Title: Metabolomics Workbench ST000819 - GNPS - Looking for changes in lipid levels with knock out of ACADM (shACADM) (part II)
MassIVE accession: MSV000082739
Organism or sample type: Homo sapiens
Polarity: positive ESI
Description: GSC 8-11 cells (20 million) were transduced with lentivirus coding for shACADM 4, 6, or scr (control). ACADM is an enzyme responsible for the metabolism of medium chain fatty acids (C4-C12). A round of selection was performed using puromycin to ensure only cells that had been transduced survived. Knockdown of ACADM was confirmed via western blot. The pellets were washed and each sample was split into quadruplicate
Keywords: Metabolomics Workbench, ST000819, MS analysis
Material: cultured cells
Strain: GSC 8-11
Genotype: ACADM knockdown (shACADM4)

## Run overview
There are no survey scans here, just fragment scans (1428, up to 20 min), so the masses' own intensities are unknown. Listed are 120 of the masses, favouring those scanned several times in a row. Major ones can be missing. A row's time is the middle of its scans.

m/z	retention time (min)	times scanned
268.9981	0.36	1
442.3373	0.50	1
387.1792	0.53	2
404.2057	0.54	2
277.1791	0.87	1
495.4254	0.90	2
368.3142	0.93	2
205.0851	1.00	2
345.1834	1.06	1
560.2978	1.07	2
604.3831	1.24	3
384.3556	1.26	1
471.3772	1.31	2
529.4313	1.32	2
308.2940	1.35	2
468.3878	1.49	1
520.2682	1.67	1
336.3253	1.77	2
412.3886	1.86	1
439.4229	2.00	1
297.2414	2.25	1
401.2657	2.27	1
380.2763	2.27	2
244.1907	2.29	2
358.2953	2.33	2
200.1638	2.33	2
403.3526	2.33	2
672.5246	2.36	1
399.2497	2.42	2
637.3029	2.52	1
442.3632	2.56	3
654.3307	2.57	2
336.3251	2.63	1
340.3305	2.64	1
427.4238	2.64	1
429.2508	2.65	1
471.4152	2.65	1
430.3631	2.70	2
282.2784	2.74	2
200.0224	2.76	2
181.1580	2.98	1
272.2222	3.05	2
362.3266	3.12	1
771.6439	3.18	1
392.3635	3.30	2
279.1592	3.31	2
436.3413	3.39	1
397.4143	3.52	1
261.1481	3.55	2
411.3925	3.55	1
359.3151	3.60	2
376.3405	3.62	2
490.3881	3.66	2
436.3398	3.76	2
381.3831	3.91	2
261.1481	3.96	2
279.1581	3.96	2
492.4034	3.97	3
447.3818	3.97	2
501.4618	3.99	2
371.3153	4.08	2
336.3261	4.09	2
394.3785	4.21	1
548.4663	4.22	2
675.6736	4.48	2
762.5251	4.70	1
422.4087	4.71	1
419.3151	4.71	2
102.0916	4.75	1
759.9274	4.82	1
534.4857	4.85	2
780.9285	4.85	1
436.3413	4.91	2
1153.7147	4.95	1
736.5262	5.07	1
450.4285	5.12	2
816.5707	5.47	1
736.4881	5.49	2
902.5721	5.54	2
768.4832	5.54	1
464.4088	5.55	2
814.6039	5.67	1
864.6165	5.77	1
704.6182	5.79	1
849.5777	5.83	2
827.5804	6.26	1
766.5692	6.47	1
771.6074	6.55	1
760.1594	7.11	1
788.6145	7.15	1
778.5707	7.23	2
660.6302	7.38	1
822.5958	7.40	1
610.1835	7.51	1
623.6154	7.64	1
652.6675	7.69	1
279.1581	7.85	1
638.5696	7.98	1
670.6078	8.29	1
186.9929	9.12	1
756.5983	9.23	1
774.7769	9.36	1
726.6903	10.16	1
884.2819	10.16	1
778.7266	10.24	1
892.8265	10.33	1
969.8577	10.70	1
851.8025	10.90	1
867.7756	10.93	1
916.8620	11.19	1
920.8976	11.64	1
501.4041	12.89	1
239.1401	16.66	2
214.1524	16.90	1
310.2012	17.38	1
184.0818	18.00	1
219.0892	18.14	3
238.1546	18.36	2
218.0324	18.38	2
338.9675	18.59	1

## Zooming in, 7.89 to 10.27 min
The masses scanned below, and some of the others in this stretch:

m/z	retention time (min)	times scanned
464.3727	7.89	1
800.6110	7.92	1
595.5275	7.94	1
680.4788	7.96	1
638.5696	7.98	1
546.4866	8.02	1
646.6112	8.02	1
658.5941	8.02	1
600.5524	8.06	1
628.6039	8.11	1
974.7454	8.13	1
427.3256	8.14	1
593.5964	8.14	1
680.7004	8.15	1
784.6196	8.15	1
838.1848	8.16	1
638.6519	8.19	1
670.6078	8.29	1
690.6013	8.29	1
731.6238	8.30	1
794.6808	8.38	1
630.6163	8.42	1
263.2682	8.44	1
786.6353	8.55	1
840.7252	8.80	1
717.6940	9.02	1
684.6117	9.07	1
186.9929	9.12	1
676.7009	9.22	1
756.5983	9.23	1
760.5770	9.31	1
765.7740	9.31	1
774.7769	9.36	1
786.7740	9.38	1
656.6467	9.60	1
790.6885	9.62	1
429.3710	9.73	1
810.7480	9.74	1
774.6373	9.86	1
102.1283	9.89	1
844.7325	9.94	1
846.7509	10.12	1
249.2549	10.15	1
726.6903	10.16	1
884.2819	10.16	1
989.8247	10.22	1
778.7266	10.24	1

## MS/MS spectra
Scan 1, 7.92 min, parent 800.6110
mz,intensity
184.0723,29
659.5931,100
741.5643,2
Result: The ion is C45H87NO8P+. Estimated probability 1.00. Likely class: Glycerophospholipids.
Peak formulas, by exact mass:
  184.0723 C5H15NO4P+
  659.5931 C43H79O4+

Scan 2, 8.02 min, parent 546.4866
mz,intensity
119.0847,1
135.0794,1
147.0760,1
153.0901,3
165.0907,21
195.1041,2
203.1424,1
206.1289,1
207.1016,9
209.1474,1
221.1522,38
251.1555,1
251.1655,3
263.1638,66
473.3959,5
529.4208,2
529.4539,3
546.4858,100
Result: The ion is C35H64NO3+. Estimated probability 0.99. Likely class: Prenol lipids.
Peak formulas, by exact mass:
  153.0901 C9H13O2+
  165.0907 C10H13O2+
  207.1016 C12H15O3+
  221.1522 C14H21O2+
  263.1638 C16H23O3+
  473.3959 C31H53O3+ (C4H11N lost)
  546.4858 C35H64NO3+ precursor

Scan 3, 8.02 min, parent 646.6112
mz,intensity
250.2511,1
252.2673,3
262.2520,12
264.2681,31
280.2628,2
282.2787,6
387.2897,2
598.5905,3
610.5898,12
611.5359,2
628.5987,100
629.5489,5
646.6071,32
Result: Fragments are those of a ceramide. Mass fits Cer 42:3;O2, C42H79NO3, as [M+H]+.
Peak formulas, by exact mass:
  262.2520 C18H32N+
  264.2681 C18H34N+
  282.2787 C18H36NO+
  610.5898 C42H76NO+ (2 H2O lost)
  628.5987 C42H78NO2+ (H2O lost)
  646.6071 C42H80NO3+ precursor

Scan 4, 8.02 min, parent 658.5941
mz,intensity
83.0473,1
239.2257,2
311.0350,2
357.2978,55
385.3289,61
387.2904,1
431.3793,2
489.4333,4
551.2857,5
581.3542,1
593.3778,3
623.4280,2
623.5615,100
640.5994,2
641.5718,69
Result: Neutral losses: NH3 to 641.5718, H2O + NH3 to 623.5615. Formula candidates: C39H80NO6+ 0.82. The first would be C39H76O6 as [M+NH4]+. If C39H80NO6+: assigned ions: 641.5718 C39H77O6+, 623.5615 C39H75O5+, 385.3289 C23H45O4+, 357.2978 C21H41O4+.

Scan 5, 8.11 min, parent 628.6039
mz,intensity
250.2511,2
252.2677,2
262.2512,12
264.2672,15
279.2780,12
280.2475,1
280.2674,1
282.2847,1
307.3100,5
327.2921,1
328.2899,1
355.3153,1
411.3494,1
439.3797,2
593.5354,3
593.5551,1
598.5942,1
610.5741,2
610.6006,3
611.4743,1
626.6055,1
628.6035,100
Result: ceramide; Cer 42:3;O2; C42H79NO3; [M+H-H2O]+.
Peak formulas, by exact mass:
  250.2511 C17H32N+
  252.2677 C17H34N+
  262.2512 C18H32N+
  264.2672 C18H34N+
  598.5942 C41H76NO+ (CH2O lost)
  628.6035 C42H78NO2+ precursor

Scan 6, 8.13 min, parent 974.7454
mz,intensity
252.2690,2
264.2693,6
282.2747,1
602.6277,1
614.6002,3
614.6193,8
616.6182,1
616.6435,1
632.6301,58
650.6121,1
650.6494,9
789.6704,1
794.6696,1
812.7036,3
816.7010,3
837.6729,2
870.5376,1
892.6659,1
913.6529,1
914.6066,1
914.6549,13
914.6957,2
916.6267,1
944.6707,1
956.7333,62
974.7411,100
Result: Likely formula C54H103NO13 ([M+H]+, ion C54H104NO13+). Estimated probability 0.97. Likely class: Sphingolipids.
Peak formulas, by exact mass:
  264.2693 C18H34N+
  614.6193 C42H80NO+
  632.6301 C42H82NO2+
  816.7010 C51H94NO6+
  956.7333 C54H102NO12+ (H2O lost)
  974.7411 C54H104NO13+ precursor

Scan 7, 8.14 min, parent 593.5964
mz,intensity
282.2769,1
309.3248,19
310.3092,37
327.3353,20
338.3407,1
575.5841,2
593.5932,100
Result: The ion is C38H77N2O2+. Estimated probability 1.00.
Peak formulas, by exact mass:
  309.3248 C20H41N2+
  310.3092 C20H40NO+
  327.3353 C20H43N2O+
  575.5841 C38H75N2O+ (H2O lost)
  593.5932 C38H77N2O2+ precursor

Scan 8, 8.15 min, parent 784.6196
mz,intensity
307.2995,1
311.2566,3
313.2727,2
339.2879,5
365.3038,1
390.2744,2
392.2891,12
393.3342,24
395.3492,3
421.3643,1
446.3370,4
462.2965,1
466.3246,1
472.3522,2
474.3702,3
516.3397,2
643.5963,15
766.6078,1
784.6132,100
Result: C45H86NO7P, [M+H]+: PE O-40:3 or an isomer (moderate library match).
Peak formulas, by exact mass:
  390.2744 C20H41NO4P+
  392.2891 C24H40O4+•
  393.3342 C25H45O3+
  395.3492 C25H47O3+
  784.6132 C45H87NO7P+ precursor

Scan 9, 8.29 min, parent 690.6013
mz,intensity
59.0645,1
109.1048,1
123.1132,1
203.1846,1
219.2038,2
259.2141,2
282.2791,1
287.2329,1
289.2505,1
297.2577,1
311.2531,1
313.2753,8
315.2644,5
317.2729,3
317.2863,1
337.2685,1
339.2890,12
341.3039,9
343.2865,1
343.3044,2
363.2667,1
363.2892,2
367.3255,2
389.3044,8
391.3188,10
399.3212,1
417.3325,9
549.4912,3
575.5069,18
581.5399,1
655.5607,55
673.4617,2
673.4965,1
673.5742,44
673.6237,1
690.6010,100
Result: The ion is C43H80NO5+. Estimated probability 1.00.
Peak formulas, by exact mass:
  339.2890 C21H39O3+
  341.3039 C21H41O3+
  389.3044 C25H41O3+
  391.3188 C25H43O3+
  575.5069 C40H65NO+•
  655.5607 C43H75O4+ (H2O + NH3 lost)
  673.5742 C43H77O5+ (NH3 lost)
  690.6010 C43H80NO5+ precursor

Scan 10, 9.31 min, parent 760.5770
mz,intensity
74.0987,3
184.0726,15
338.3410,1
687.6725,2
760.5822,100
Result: A weak lead: PC 34:1, C42H82NO8P, [M+H]+. Estimated probability 0.53.
Peak formulas, by exact mass:
  184.0726 C5H15NO4P+
  338.3410 C22H44NO+
  760.5822 C42H83NO8P+ precursor

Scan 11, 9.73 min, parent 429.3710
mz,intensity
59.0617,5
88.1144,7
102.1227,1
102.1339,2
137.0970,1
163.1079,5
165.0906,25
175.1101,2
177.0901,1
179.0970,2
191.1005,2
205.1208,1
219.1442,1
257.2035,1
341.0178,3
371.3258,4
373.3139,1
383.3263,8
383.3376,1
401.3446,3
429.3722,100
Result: Ion formula probably C29H49O2+. This spectrum alone may not be enough to confirm it.

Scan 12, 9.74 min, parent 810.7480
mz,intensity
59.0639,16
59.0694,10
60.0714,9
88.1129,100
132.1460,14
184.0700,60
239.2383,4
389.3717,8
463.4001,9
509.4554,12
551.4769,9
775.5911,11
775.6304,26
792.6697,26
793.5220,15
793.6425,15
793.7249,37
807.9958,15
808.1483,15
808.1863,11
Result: Neutral losses: NH3 to 793.7249. Small ions: 88.1129 C5H14N+.

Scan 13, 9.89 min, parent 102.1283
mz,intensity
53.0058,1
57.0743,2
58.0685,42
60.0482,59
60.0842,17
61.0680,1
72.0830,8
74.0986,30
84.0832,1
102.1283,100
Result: Ion formula probably C6H16N+. Some main peaks are unassigned, so the spectrum may be mixed.

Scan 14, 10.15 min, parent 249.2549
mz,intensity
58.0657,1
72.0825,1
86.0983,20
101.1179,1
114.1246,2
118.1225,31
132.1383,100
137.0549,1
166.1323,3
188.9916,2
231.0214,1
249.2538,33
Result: Small ions: 132.1383 C7H18NO+, 118.1225 C6H16NO+.

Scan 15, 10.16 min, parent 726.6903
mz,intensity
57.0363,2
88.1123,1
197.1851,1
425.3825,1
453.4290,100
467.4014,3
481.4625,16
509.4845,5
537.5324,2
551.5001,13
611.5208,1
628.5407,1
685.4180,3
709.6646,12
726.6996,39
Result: Ion formula probably C45H92NO5+.
Peak formulas, by exact mass:
  453.4290 C29H57O3+
  481.4625 C31H61O3+
  709.6646 C45H89O5+ (NH3 lost)
  726.6996 C45H92NO5+ precursor

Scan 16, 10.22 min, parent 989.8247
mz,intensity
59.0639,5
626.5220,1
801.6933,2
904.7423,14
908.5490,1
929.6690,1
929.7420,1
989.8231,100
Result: Ion formula probably C63H109N2O6+. Another ion of the same compound would help confirm this. Estimated probability 0.67.
Peak formulas, by exact mass:
  801.6933 C51H93O6+
  904.7423 C58H98NO6+ (C5H11N lost)
  989.8231 C63H109N2O6+ precursor

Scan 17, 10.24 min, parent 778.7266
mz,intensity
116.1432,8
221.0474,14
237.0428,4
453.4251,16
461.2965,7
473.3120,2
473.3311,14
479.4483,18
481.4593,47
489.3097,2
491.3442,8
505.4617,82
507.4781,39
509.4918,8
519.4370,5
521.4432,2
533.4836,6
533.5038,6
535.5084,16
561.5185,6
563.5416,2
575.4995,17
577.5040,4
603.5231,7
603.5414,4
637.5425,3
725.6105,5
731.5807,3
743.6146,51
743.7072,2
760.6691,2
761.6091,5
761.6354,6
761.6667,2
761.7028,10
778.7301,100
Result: Likely formula C49H92O5 ([M+NH4]+, ion C49H96NO5+). Estimated probability 0.90.
Peak formulas, by exact mass:
  479.4483 C31H59O3+
  481.4593 C31H61O3+
  505.4617 C33H61O3+
  507.4781 C33H63O3+
  509.4918 C33H65O3+
  535.5084 C35H67O3+
  761.7028 C49H93O5+ (NH3 lost)
  778.7301 C49H96NO5+ precursor

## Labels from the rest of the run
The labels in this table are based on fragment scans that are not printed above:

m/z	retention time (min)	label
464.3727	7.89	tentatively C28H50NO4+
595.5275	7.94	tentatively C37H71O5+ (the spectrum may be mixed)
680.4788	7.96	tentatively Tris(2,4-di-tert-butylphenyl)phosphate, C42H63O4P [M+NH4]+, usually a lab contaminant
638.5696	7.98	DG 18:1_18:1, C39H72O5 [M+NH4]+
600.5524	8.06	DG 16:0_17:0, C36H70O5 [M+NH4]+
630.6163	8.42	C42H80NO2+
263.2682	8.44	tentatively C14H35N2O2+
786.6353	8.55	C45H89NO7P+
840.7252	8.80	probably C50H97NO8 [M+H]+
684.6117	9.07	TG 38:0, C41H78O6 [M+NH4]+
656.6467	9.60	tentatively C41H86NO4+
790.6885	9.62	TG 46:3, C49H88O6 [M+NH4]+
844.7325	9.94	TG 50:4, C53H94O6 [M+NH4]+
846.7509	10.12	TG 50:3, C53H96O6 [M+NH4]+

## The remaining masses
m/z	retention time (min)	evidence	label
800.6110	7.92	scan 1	C45H87NO8P+
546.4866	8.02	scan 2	C35H64NO3+
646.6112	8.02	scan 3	Cer 42:3;O2, C42H79NO3 [M+H]+
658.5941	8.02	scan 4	no label
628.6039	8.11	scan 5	Cer 42:3;O2, C42H79NO3 [M+H-H2O]+
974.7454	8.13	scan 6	probably C54H103NO13 [M+H]+
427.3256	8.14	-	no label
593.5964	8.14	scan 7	C38H77N2O2+
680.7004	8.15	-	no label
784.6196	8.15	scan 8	tentatively PE O-40:3 or an isomer, C45H86NO7P [M+H]+
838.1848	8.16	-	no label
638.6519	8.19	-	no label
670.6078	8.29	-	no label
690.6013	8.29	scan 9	C43H80NO5+
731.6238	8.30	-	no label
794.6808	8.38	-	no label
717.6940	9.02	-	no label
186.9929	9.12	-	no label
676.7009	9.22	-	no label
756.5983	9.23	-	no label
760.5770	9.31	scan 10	tentatively PC 34:1, C42H82NO8P [M+H]+
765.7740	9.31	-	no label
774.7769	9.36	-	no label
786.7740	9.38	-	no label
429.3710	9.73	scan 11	tentatively C29H49O2+
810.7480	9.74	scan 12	no label
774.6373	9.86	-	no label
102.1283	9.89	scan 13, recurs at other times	tentatively C6H16N+ (the spectrum may be mixed) (perhaps background, or a peak's tail)
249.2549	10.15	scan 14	no label
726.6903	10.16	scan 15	tentatively C45H92NO5+
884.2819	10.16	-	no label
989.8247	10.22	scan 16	tentatively C63H109N2O6+
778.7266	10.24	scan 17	probably C49H92O5 [M+NH4]+